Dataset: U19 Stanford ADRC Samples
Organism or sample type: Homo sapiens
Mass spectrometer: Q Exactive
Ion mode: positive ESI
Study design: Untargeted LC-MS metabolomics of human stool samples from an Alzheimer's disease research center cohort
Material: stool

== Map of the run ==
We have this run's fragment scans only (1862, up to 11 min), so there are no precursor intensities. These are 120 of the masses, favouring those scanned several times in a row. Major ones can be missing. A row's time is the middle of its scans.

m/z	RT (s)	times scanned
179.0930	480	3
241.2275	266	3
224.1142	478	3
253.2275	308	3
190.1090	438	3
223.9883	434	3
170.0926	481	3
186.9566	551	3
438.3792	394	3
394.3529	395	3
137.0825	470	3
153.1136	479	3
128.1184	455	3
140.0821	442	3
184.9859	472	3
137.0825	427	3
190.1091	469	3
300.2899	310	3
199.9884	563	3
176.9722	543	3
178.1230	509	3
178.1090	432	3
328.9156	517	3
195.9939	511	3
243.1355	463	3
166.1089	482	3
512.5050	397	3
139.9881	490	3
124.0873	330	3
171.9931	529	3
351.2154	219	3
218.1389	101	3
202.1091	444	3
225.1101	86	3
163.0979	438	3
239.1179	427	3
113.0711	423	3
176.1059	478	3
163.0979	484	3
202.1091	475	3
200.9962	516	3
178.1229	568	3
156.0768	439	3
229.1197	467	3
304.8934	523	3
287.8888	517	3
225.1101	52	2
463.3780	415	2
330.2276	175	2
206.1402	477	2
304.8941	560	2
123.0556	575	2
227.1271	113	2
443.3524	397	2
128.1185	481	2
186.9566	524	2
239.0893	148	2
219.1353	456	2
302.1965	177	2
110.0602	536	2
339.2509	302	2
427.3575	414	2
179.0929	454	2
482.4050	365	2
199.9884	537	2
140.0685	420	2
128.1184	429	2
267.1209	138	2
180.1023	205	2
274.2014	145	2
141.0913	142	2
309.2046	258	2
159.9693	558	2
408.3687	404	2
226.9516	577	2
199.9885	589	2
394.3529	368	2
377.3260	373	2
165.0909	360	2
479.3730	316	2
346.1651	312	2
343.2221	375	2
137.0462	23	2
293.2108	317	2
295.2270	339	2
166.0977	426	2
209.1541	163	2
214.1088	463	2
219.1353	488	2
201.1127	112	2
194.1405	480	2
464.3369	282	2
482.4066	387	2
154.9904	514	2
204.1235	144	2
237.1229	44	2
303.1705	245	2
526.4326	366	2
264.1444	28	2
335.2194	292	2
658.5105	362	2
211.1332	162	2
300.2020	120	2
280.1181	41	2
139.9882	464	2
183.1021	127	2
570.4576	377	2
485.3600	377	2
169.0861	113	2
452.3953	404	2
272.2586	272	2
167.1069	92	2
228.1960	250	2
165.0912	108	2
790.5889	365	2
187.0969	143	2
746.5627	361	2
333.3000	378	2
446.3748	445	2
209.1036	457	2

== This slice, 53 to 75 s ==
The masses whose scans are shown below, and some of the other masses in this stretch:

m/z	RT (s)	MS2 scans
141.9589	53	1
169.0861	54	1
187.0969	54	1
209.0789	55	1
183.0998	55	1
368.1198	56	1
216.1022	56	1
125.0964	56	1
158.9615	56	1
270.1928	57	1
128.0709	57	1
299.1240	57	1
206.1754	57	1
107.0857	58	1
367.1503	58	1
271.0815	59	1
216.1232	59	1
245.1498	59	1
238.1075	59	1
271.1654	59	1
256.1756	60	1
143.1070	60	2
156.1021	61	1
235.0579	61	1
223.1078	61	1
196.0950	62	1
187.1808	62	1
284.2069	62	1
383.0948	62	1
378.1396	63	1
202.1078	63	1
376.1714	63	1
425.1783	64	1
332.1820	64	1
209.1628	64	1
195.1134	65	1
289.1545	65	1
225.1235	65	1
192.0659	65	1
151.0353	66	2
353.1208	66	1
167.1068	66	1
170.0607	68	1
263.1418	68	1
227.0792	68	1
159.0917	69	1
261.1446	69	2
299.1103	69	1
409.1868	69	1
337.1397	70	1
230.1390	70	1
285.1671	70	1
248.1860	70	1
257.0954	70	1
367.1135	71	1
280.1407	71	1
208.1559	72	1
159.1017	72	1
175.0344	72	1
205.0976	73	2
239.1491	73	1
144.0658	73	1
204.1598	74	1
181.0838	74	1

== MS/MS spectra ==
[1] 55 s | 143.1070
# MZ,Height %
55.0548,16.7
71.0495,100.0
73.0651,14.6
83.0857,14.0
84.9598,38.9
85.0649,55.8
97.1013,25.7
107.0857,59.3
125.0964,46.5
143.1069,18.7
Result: Composition C8H15O2+; not identified further.
Fragment ions: m/z 143.1069 C8H15O2+ precursor; m/z 125.0964 C8H13O+ loss of H2O; m/z 107.0857 C8H11+ loss of 2 H2O; m/z 97.1013 C7H13+ loss of CH2O2; m/z 85.0649 C5H9O+ loss of C3H6O; m/z 83.0857 C6H11+ loss of C2H4O2; m/z 73.0651 C4H9O+ loss of C4H6O; m/z 71.0495 C4H7O+ loss of C4H8O; m/z 55.0548 C4H7+ loss of C4H8O2

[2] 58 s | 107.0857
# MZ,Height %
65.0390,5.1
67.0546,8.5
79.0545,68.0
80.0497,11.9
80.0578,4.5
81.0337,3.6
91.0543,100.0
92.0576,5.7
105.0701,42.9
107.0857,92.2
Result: Composition C8H11+; not identified further.
Structure candidates for C8H12O [M+H-H2O]+, most likely first: 2,5-dimethylcyclohexa-2,4-dien-1-ol, CC1=CC=C(C)C(O)C1: 0.07; 1,5-dimethylcyclohexa-2,4-dien-1-ol, CC1=CC=CC(C)(O)C1: 0.06; 1,4-dimethylcyclohexa-2,4-dien-1-ol, CC1=CCC(C)(O)C=C1: 0.05; none of these: 0.82
Fragment ions: m/z 107.0857 C8H11+ precursor; m/z 91.0543 C7H7+ loss of CH4; m/z 79.0545 C6H7+ loss of C2H4; m/z 67.0546 C5H7+ loss of C3H4; m/z 65.0390 C5H5+ loss of C3H6

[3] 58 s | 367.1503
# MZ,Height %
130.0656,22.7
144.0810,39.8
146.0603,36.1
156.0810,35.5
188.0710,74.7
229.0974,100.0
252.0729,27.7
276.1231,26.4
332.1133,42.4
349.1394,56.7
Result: Likely 1-beta-D-Glucopyranosyl-L-tryptophan, NC(Cc1cn(C2OC(CO)C(O)C(O)C2O)c2ccccc12)C(=O)O or a close isomer (C17H22N2O7, [M+H]+).
Fragment ions: m/z 349.1394 C17H21N2O6+ loss of H2O; m/z 332.1133 C17H18NO6+ loss of H2O + NH3; m/z 276.1231 C15H18NO4+ loss of C2H5NO3; m/z 229.0974 C13H13N2O2+; m/z 188.0710 C11H10NO2+; m/z 156.0810 C11H10N+; m/z 146.0603 C9H8NO+; m/z 144.0810 C10H10N+; m/z 130.0656 C9H8N+

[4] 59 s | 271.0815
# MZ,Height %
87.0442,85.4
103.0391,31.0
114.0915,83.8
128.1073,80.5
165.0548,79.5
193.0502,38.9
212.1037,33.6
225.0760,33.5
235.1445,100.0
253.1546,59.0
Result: Ion C12H15O7+, likely [M+H]+ of C12H14O7; structure open.
Fragment ions: m/z 225.0760 C11H13O5+ loss of CH2O2; m/z 193.0502 C10H9O4+ loss of C2H6O3; m/z 165.0548 C9H9O3+; m/z 103.0391 C4H7O3+; m/z 87.0442 C4H7O2+

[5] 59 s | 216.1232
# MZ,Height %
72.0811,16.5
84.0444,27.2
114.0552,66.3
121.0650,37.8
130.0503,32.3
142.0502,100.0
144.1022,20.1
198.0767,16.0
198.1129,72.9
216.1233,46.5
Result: Ion C10H18NO4+, likely [M+H]+ of C10H17NO4; structure open.
Structure candidates for C10H17NO4 [M+H]+, most likely first: CC(C)(O)CCN1C(=O)CCC1C(=O)O: 0.44; none of these: 0.56
Fragment ions: m/z 216.1233 C10H18NO4+ precursor; m/z 198.1129 C10H16NO3+ loss of H2O; m/z 144.1022 C7H14NO2+ loss of C3H4O2; m/z 142.0502 C6H8NO3+ loss of C4H10O; m/z 130.0503 C5H8NO3+ loss of C5H10O; m/z 121.0650 C8H9O+; m/z 114.0552 C5H8NO2+; m/z 84.0444 C4H6NO+; m/z 72.0811 C4H10N+

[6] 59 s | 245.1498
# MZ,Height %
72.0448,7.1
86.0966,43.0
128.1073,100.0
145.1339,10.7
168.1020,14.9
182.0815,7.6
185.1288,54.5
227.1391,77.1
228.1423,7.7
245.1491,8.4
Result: Ion C11H21N2O4+, likely [M+H]+ of C11H20N2O4; structure open. Likely class: Fatty Acyls.
Structure candidates for C11H20N2O4 [M+H]+, most likely first: CC(=O)NCCCCCNC(=O)CCC(=O)O (in silico): 0.22; none of these: 0.78
Fragment ions: m/z 245.1491 C11H21N2O4+ precursor; m/z 227.1391 C11H19N2O3+ loss of H2O; m/z 185.1288 C9H17N2O2+ loss of C2H4O2; m/z 182.0815 C9H12NO3+; m/z 168.1020 C9H14NO2+ loss of C2H7NO2; m/z 145.1339 C7H17N2O+; m/z 128.1073 C7H14NO+; m/z 86.0966 C5H12N+; m/z 72.0448 C3H6NO+

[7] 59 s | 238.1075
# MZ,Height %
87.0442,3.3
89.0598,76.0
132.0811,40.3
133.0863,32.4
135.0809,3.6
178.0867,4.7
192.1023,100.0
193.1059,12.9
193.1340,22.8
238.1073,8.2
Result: Ion C12H16NO4+, likely [M+H]+ of C12H15NO4; structure open. Likely class: Carboxylic acids and derivatives.
Fragment ions: m/z 238.1073 C12H16NO4+ precursor; m/z 192.1023 C11H14NO2+ loss of CH2O2; m/z 178.0867 C10H12NO2+ loss of C2H4O2; m/z 133.0863 C6H13O3+; m/z 132.0811 C9H10N+; m/z 89.0598 C4H9O2+

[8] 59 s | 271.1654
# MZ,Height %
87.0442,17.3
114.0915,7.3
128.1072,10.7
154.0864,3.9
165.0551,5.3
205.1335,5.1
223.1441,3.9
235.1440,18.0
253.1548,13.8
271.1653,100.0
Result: Ion C13H23N2O4+, likely [M+H]+ of C13H22N2O4; structure open. This scan alone may not settle the call.
Fragment ions: m/z 271.1653 C13H23N2O4+ precursor; m/z 253.1548 C13H21N2O3+ loss of H2O; m/z 235.1440 C13H19N2O2+ loss of 2 H2O; m/z 223.1441 C12H19N2O2+ loss of CH4O2; m/z 205.1335 C12H17N2O+; m/z 154.0864 C8H12NO2+; m/z 128.1072 C7H14NO+; m/z 114.0915 C6H12NO+; m/z 87.0442 C4H7O2+

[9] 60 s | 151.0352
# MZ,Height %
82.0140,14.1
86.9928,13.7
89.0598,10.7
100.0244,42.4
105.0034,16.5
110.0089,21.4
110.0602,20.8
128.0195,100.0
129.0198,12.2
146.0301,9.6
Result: Probably not a sample metabolite as such: magnesium adduct ion, MgC5H7N2O2+. This scan alone may not settle the call.

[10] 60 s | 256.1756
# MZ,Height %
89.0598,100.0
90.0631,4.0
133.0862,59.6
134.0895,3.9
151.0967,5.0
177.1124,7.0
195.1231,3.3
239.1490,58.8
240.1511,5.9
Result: C10H22O6, seen as [M+NH4]+; assigned to pentaethylene glycol, OCCOCCOCCOCCOCCO. Likely class: Organooxygen compounds.
Structure candidates for C10H22O6 [M+NH4]+, most likely first: pentaethylene glycol, OCCOCCOCCOCCOCCO: 0.91; none of these: 0.09
Fragment ions: m/z 239.1490 C10H23O6+ loss of NH3; m/z 177.1124 C8H17O4+ (*CCOCCOCCOCCO); m/z 151.0967 C6H15O4+ (*OCCOCCOCCO); m/z 133.0862 C6H13O3+ (*CCOCCOCCO); m/z 89.0598 C4H9O2+ (*CCOCCO)

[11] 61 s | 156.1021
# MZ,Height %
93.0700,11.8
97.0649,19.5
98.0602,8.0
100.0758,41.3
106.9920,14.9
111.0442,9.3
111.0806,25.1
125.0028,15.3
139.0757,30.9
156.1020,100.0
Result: Composition C8H14NO2+; not identified further.
Fragment ions: m/z 156.1020 C8H14NO2+ precursor; m/z 139.0757 C8H11O2+ loss of NH3; m/z 111.0806 C7H11O+ loss of CH3NO; m/z 111.0442 C6H7O2+ loss of C2H7N; m/z 100.0758 C5H10NO+ loss of C3H4O; m/z 98.0602 C5H8NO+ loss of C3H6O; m/z 97.0649 C6H9O+ loss of C2H5NO; m/z 93.0700 C7H9+ loss of CH5NO2

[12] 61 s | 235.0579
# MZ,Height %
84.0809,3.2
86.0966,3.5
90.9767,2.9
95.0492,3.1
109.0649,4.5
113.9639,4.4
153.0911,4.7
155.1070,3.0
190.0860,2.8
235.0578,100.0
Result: Low-mass fragments fit 109.0649 C7H9O+, 95.0492 C6H7O+, 86.0966 C5H12N+, 84.0809 C5H10N+. Commonly read as 86.0966 (leucine or isoleucine immonium), 84.0809 (lysine or pipecolate immonium), though other structures fit.

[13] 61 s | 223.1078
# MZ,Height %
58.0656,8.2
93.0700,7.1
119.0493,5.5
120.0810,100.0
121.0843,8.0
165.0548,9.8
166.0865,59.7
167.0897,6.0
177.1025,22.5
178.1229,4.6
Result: Putatively Glycyl-L-phenylalanine (C11H14N2O3, [M+H]+): NCC(=O)NC(Cc1ccccc1)C(=O)O. (Organic acids and derivatives / Carboxylic acids and derivatives).
Fragment ions: m/z 177.1025 C10H13N2O+ loss of CH2O2; m/z 166.0865 C9H12NO2+ (*NC(Cc1ccccc1)C(=O)O); m/z 165.0548 C9H9O3+ loss of C2H6N2; m/z 120.0810 C8H10N+ phenylalanine immonium; m/z 119.0493 C8H7O+; m/z 93.0700 C7H9+ (*Cc1ccccc1); m/z 58.0656 C3H8N+

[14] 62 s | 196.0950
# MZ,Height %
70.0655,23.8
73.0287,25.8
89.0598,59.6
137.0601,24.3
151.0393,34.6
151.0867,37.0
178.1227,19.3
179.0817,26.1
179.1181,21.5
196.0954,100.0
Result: Low-mass fragments fit 151.0867 C8H11N2O+, 89.0598 C4H9O2+, 73.0287 C3H5O2+, 70.0655 C4H8N+. Commonly read as 89.0598 (polyethylene glycol unit), 70.0655 (proline immonium), though other structures fit.

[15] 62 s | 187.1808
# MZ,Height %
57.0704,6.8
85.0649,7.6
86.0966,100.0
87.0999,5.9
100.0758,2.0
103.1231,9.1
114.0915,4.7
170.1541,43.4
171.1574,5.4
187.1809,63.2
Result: Composition C10H23N2O+; not identified further.
Fragment ions: m/z 187.1809 C10H23N2O+ precursor; m/z 170.1541 C10H20NO+ loss of NH3; m/z 114.0915 C6H12NO+ loss of C4H11N; m/z 103.1231 C5H15N2+ loss of C5H8O; m/z 86.0966 C5H12N+; m/z 85.0649 C5H9O+; m/z 57.0704 C4H9+

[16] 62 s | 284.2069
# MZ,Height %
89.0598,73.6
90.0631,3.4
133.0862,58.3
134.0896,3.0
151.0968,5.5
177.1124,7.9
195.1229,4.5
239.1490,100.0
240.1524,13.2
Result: [M+NH4]+ of C12H26O6; best candidate, uncertain: 3,6,9,12,15-Pentaoxaheptadecan-1-ol, CCOCCOCCOCCOCCOCCO. Likely class: Organooxygen compounds.
Structure candidates for C12H26O6 [M+NH4]+, most likely first: 3,6,9,12,15-Pentaoxaheptadecan-1-ol, CCOCCOCCOCCOCCOCCO: 0.55; none of these: 0.45
Fragment ions: m/z 239.1490 C10H23O6+ loss of C2H7N; m/z 195.1229 C8H19O5+ loss of C4H11NO; m/z 151.0968 C6H15O4+; m/z 133.0862 C6H13O3+; m/z 89.0598 C4H9O2+

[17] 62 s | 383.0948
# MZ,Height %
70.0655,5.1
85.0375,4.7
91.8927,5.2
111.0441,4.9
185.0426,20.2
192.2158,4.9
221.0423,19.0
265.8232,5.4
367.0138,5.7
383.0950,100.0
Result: Precursor loses C6H10O5 to 221.0423. Low-mass fragments fit 111.0441 C6H7O2+, 70.0655 C4H8N+. Commonly read as 70.0655 (proline immonium), though other structures fit.

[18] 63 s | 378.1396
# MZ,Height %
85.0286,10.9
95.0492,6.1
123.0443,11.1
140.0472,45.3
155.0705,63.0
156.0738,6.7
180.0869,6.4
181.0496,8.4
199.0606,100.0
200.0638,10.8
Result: [M+NH4]+ of C15H20O10: Glucosyringic acid, COc1cc(C(=O)O)cc(OC)c1OC1OC(CO)C(O)C(O)C1O, or an isomer much like it. Likely class: Tannins.
Structure candidates for C15H20O10 [M+NH4]+, most likely first: Glucosyringic acid, COc1cc(C(=O)O)cc(OC)c1OC1OC(CO)C(O)C(O)C1O: 0.40; Benzoic acid + 1O, 2MeO, O-Hex, COc1cc(C(=O)OC2OC(CO)C(O)C(O)C2O)cc(OC)c1O: 0.12; none of these: 0.48
Fragment ions: m/z 199.0606 C9H11O5+; m/z 181.0496 C9H9O4+; m/z 180.0869 C6H14NO5+; m/z 155.0705 C8H11O3+; m/z 140.0472 C7H8O3+•; m/z 123.0443 C7H7O2+; m/z 95.0492 C6H7O+; m/z 85.0286 C4H5O2+

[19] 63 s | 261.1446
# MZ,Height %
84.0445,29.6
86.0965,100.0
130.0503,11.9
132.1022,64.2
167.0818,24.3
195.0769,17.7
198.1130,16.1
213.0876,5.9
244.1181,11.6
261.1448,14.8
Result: Tentative: gamma-Glutamylleucine (C11H20N2O5, [M+H]+), CC(C)CC(NC(=O)CCC(N)C(=O)O)C(=O)O, or a close isomer. Class: Organic acids and derivatives > Carboxylic acids and derivatives.
Fragment ions: m/z 261.1448 C11H21N2O5+ precursor; m/z 244.1181 C11H18NO5+ loss of NH3; m/z 198.1130 C10H16NO3+ loss of CH5NO2; m/z 132.1022 C6H14NO2+; m/z 130.0503 C5H8NO3+; m/z 86.0965 C5H12N+; m/z 84.0445 C4H6NO+

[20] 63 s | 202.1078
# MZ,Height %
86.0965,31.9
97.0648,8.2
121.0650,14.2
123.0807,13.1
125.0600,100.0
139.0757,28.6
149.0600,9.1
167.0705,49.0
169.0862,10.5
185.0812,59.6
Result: Composition C9H16NO4+; not identified further.
Fragment ions: m/z 185.0812 C9H13O4+ loss of NH3; m/z 167.0705 C9H11O3+ loss of H2O + NH3; m/z 149.0600 C9H9O2+ loss of 2 H2O + NH3; m/z 139.0757 C8H11O2+ loss of CH5NO2; m/z 125.0600 C7H9O2+ loss of C2H7NO2; m/z 123.0807 C8H11O+ loss of CH5NO3; m/z 121.0650 C8H9O+; m/z 97.0648 C6H9O+

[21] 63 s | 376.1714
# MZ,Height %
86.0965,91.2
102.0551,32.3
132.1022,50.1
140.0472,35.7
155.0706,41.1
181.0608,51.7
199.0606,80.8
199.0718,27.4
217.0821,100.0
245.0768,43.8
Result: Ion C15H26N3O8+, likely [M+H]+ of C15H25N3O8; structure open. Likely class: Polypeptides.
Fragment ions: m/z 245.0768 C9H13N2O6+; m/z 217.0821 C8H13N2O5+; m/z 199.0718 C8H11N2O4+; m/z 199.0606 C9H11O5+; m/z 181.0608 C8H9N2O3+; m/z 155.0706 C8H11O3+; m/z 140.0472 C7H8O3+•; m/z 132.1022 C6H14NO2+; m/z 102.0551 C4H8NO2+; m/z 86.0965 C5H12N+

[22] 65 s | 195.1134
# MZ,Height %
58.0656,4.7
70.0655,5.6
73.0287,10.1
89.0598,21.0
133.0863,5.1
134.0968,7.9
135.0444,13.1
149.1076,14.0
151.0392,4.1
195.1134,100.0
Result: Composition C10H15N2O2+; not identified further.
Fragment ions: m/z 195.1134 C10H15N2O2+ precursor; m/z 149.1076 C9H13N2+ loss of CH2O2; m/z 135.0444 C8H7O2+ loss of C2H8N2; m/z 134.0968 C9H12N+ loss of CH3NO2; m/z 73.0287 C3H5O2+; m/z 70.0655 C4H8N+; m/z 58.0656 C3H8N+

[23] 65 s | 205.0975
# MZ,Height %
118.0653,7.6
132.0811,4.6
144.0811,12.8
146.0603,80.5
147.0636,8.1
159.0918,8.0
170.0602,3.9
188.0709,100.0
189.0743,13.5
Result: Putatively Tryptophan (C11H12N2O2, [M+H]+): NC(Cc1c[nH]c2ccccc12)C(=O)O Alternative with the same formula: O=C(O)CNCc1c[nH]c2ccccc12. Class: Organoheterocyclic compounds / Indoles and derivatives.
Fragment ions: m/z 188.0709 C11H10NO2+ loss of NH3; m/z 170.0602 C11H8NO+ loss of H2O + NH3; m/z 159.0918 C10H11N2+ loss of CH2O2; m/z 146.0603 C9H8NO+ loss of C2H5NO; m/z 144.0811 C10H10N+ loss of CH3NO2; m/z 132.0811 C9H10N+ loss of C2H3NO2; m/z 118.0653 C8H8N+ loss of C3H5NO2

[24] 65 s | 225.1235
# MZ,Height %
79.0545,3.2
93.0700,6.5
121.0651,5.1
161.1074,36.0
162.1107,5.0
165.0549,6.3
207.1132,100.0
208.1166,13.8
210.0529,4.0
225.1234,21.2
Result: Ion C11H17N2O3+, likely [M+H]+ of C11H16N2O3; structure open.
Fragment ions: m/z 225.1234 C11H17N2O3+ precursor; m/z 207.1132 C11H15N2O2+ loss of H2O; m/z 165.0549 C9H9O3+ loss of C2H8N2; m/z 161.1074 C10H13N2+ loss of CH2O2 + H2O; m/z 121.0651 C8H9O+; m/z 93.0700 C7H9+

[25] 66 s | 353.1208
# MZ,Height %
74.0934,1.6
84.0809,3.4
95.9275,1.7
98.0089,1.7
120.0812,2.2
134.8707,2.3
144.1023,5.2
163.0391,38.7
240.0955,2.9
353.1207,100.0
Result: Likely COc1cc(CCO)ccc1OC1OC(CO)C(O)C(O)C1O or a close isomer (C15H22O8, [M+Na]+). Likely class: Organooxygen compounds. Another ion of the same compound would help confirm this.
Fragment ions: m/z 353.1207 C15H22NaO8+ precursor; m/z 163.0391 C9H7O3+

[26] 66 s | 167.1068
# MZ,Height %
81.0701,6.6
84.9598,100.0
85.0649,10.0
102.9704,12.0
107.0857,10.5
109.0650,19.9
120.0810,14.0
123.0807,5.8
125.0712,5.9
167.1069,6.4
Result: Precursor loses C2H4O2 to 107.0857. Low-mass fragments fit 125.0712 C6H9N2O+, 123.0807 C8H11O+, 120.0810 C8H10N+, 109.0650 C7H9O+, 107.0857 C8H11+, 85.0649 C5H9O+, 81.0701 C6H9+.

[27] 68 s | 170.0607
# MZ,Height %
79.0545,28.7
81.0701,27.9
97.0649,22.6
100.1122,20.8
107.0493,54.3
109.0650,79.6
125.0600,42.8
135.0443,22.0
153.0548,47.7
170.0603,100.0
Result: Ion formula probably C11H8NO+. Another ion of the same compound would help confirm this. Some main peaks are unassigned, so the spectrum may be mixed.

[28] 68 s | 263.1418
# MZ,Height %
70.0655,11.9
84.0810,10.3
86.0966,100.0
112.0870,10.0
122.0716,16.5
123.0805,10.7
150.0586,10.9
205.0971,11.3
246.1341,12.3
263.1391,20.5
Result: [M+H]+ of C11H22N2O3S; a weak lead is Leu-met, CSCCC(NC(=O)C(N)CC(C)C)C(=O)O or something close to it. This scan alone may not settle the call.
Structure candidates for C11H22N2O3S [M+H]+, most likely first: Leu-met, CSCCC(NC(=O)C(N)CC(C)C)C(=O)O: 0.31; H-Ile-Met-OH, CCC(C)C(N)C(=O)NC(CCSC)C(=O)O: 0.06; none of these: 0.63
Fragment ions: m/z 150.0586 C5H12NO2S+; m/z 123.0805 C8H11O+; m/z 86.0966 C5H12N+; m/z 84.0810 C5H10N+; m/z 70.0655 C4H8N+

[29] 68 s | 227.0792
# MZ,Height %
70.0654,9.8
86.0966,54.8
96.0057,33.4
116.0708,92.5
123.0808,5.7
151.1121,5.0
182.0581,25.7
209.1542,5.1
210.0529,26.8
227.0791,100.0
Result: Elutes with scan 23, and the two masses fit one molecule, C11H12N2O2, as [M+H]+ there and [M+Na]+ here. [M+Na]+ of C11H12N2O2; a weak lead is Tryptophan, NC(Cc1c[nH]c2ccccc12)C(=O)O or something close to it.
Structure candidates for C11H12N2O2 [M+Na]+, most likely first: Tryptophan, NC(Cc1c[nH]c2ccccc12)C(=O)O: 0.49; none of these: 0.51
Fragment ions: m/z 227.0791 C11H12N2NaO2+ precursor; m/z 210.0529 C11H9NNaO2+ loss of NH3; m/z 182.0581 C10H9NNaO+ loss of CH3NO; m/z 123.0808 C8H11O+; m/z 116.0708 C5H10NO2+; m/z 96.0057 C2H3NNaO2+; m/z 70.0654 C4H8N+

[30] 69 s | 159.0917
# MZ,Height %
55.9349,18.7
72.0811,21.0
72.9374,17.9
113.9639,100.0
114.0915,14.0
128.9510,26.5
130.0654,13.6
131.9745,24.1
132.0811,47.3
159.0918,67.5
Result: Ion formula probably C10H11N2+. Some main peaks are unassigned, so the spectrum may be mixed.

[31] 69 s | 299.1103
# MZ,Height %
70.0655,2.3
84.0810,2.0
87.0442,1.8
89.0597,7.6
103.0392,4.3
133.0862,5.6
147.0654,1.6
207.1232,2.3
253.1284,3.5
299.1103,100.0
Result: Low-mass fragments fit 147.0654 C6H11O4+, 133.0862 C6H13O3+, 103.0392 C4H7O3+, 89.0597 C4H9O2+, 87.0442 C4H7O2+, 84.0810 C5H10N+, 70.0655 C4H8N+. Commonly read as 133.0862 (polyethylene glycol unit), 89.0597 (polyethylene glycol unit), 84.0810 (lysine or pipecolate immonium), though other structures fit.

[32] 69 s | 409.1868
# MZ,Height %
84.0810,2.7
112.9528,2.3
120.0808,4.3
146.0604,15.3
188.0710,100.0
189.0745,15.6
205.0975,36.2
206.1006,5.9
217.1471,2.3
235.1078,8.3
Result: Appears at about the same time as scan 23, and the two masses fit one molecule, C11H12N2O2, as [M+H]+ there and [2M+H]+ here. The ion is then C22H25N4O4+.
Fragment ions: m/z 235.1078 C12H15N2O3+; m/z 205.0975 C11H13N2O2+; m/z 188.0710 C11H10NO2+; m/z 146.0604 C9H8NO+; m/z 120.0808 C8H10N+

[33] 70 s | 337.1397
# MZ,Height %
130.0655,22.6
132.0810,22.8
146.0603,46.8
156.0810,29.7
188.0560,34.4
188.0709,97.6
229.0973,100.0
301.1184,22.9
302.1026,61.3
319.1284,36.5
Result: Ion C16H21N2O6+, likely [M+H]+ of C16H20N2O6; structure open.
Structure candidates for C16H20N2O6 [M+H]+, most likely first: NC(Cc1cn(C2OCC(O)C(O)C2O)c2ccccc12)C(=O)O: 0.08; NC(Cc1c(C2OCC(O)C(O)C2O)[nH]c2ccccc12)C(=O)O: 0.08; NC(Cc1cn(C2OC(CO)C(O)C2O)c2ccccc12)C(=O)O (in silico): 0.05; O=C(O)C1Cc2c([nH]c3ccccc23)C(C(O)C(O)C(O)CO)N1: 0.05; none of these: 0.74
Fragment ions: m/z 319.1284 C16H19N2O5+ loss of H2O; m/z 302.1026 C16H16NO5+ loss of H2O + NH3; m/z 301.1184 C16H17N2O4+ loss of 2 H2O; m/z 229.0973 C13H13N2O2+; m/z 188.0709 C11H10NO2+; m/z 188.0560 C7H10NO5+; m/z 156.0810 C11H10N+; m/z 146.0603 C9H8NO+; m/z 132.0810 C9H10N+; m/z 130.0655 C9H8N+

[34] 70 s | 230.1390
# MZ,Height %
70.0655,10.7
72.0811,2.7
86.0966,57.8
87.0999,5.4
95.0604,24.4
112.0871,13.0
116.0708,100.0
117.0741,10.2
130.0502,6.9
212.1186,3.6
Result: Composition C11H20NO4+; not identified further. Likely class: Carboxylic acids and derivatives.
Fragment ions: m/z 130.0502 C5H8NO3+; m/z 116.0708 C5H10NO2+; m/z 86.0966 C5H12N+; m/z 70.0655 C4H8N+

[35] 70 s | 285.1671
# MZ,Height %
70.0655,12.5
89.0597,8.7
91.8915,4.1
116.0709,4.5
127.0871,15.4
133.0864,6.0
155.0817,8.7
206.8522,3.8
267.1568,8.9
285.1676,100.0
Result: Precursor loses H2O to 267.1568. Low-mass fragments fit 133.0864 C6H13O3+, 89.0597 C4H9O2+, 70.0655 C4H8N+. Commonly read as 133.0864 (polyethylene glycol unit), 89.0597 (polyethylene glycol unit), 70.0655 (proline immonium), though other structures fit.

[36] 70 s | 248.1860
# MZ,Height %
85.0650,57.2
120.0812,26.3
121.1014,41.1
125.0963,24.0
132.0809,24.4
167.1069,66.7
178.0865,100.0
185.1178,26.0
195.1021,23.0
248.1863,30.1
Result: Ion formula probably C12H26NO4+.
Structure candidates for C12H22O4 [M+NH4]+, most likely first: 10-ethoxy-10-oxodecanoic acid, CCOC(=O)CCCCCCCCC(=O)O: 0.14; none of these: 0.86
Fragment ions: m/z 248.1863 C12H26NO4+ precursor; m/z 185.1178 C10H17O3+; m/z 167.1069 C10H15O2+; m/z 132.0809 C9H10N+; m/z 125.0963 C8H13O+; m/z 121.1014 C9H13+; m/z 120.0812 C8H10N+; m/z 85.0650 C5H9O+

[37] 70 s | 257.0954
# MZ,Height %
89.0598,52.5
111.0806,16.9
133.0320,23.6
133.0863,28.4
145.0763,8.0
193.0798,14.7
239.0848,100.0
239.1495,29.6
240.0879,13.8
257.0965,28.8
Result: Ion C11H17N2O3S+, likely [M+H]+ of C11H16N2O3S; structure open.
Structure candidates for C11H16N2O3S [M+H]+, most likely first: Ozolinone, CN1C(=O)C(N2CCCCC2)SC1=CC(=O)O: 0.36; none of these: 0.64
Fragment ions: m/z 257.0965 C11H17N2O3S+ precursor; m/z 239.0848 C11H15N2O2S+ loss of H2O; m/z 193.0798 C10H13N2S+ loss of CH2O2 + H2O; m/z 145.0763 C9H9N2+; m/z 133.0320 C5H9O2S+; m/z 111.0806 C7H11O+

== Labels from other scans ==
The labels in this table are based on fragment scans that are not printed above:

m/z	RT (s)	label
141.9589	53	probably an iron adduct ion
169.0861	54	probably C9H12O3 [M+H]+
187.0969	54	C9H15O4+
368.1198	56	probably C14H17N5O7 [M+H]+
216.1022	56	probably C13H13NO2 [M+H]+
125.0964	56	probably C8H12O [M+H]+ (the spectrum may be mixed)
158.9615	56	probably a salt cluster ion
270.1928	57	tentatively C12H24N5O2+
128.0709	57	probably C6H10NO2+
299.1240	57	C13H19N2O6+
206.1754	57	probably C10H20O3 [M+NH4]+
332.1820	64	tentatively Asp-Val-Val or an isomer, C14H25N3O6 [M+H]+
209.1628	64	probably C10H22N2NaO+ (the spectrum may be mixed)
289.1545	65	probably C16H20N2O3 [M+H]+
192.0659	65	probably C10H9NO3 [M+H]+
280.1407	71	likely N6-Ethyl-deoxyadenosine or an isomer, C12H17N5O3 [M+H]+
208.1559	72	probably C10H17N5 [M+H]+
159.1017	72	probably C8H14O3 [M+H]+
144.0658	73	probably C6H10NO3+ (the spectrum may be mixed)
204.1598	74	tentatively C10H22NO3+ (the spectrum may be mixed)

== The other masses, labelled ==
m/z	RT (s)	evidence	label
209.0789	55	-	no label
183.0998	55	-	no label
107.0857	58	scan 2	C8H11+
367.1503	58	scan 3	likely 1-beta-D-Glucopyranosyl-L-tryptophan or an isomer, C17H22N2O7 [M+H]+
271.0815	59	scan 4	probably C12H14O7 [M+H]+
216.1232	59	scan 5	probably C10H17NO4 [M+H]+
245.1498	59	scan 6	probably C11H20N2O4 [M+H]+
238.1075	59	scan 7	probably C12H15NO4 [M+H]+
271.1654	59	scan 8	probably C13H22N2O4 [M+H]+
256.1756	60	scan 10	pentaethylene glycol, C10H22O6 [M+NH4]+, usually a lab contaminant
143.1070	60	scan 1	C8H15O2+
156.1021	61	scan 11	C8H14NO2+
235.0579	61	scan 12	no label
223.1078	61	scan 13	putatively Glycyl-L-phenylalanine, C11H14N2O3 [M+H]+
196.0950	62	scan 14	no label
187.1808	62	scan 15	C10H23N2O+
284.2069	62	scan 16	tentatively 3,6,9,12,15-Pentaoxaheptadecan-1-ol, C12H26O6 [M+NH4]+, usually a lab contaminant
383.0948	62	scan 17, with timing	probably [M+Na]+ of the molecule that gives 378.1396 (Glucosyringic acid or an isomer)
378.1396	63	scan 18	Glucosyringic acid or an isomer, C15H20O10 [M+NH4]+
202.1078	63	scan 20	C9H16NO4+
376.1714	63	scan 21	probably C15H25N3O8 [M+H]+
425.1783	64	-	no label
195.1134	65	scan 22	C10H15N2O2+
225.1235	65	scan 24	probably C11H16N2O3 [M+H]+
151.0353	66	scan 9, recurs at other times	probably a magnesium adduct ion (perhaps background, or a peak's tail)
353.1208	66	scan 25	likely COc1cc(CCO)ccc1OC1OC(CO)C(O)C(O)C1O or an isomer, C15H22O8 [M+Na]+
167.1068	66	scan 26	no label
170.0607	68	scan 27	tentatively C11H8NO+ (the spectrum may be mixed)
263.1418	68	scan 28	tentatively Leu-met or an isomer, C11H22N2O3S [M+H]+
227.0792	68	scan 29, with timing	probably [M+Na]+ of the molecule that gives 205.0976 (putatively Tryptophan or an isomer)
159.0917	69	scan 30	tentatively C10H11N2+ (the spectrum may be mixed)
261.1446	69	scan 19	tentatively gamma-Glutamylleucine or an isomer, C11H20N2O5 [M+H]+
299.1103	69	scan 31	no label
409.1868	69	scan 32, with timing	probably [2M+H]+ of the molecule that gives 205.0976 (putatively Tryptophan or an isomer)
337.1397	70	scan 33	probably C16H20N2O6 [M+H]+
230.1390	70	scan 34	C11H20NO4+
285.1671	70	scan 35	no label
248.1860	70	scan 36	tentatively C12H26NO4+
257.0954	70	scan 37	probably C11H16N2O3S [M+H]+
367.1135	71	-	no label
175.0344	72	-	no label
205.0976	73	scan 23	putatively Tryptophan or an isomer, C11H12N2O2 [M+H]+
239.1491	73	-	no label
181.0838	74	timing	probably [M+Na]+ of the molecule that gives 159.1017 (C8H14O3)

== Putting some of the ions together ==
- At 63 s, 2 masses probably come from one molecule, Glucosyringic acid or an isomer (C15H20O10): 378.1396 [M+NH4]+ and 383.0948 [M+Na]+.
- At 72 s, 2 masses probably come from one molecule, C8H14O3: 159.1017 [M+H]+ and 181.0838 [M+Na]+.
- At 73 s, 3 masses probably come from one molecule, putatively Tryptophan or an isomer (C11H12N2O2): 205.0976 [M+H]+, 227.0792 [M+Na]+ and 409.1868 [2M+H]+.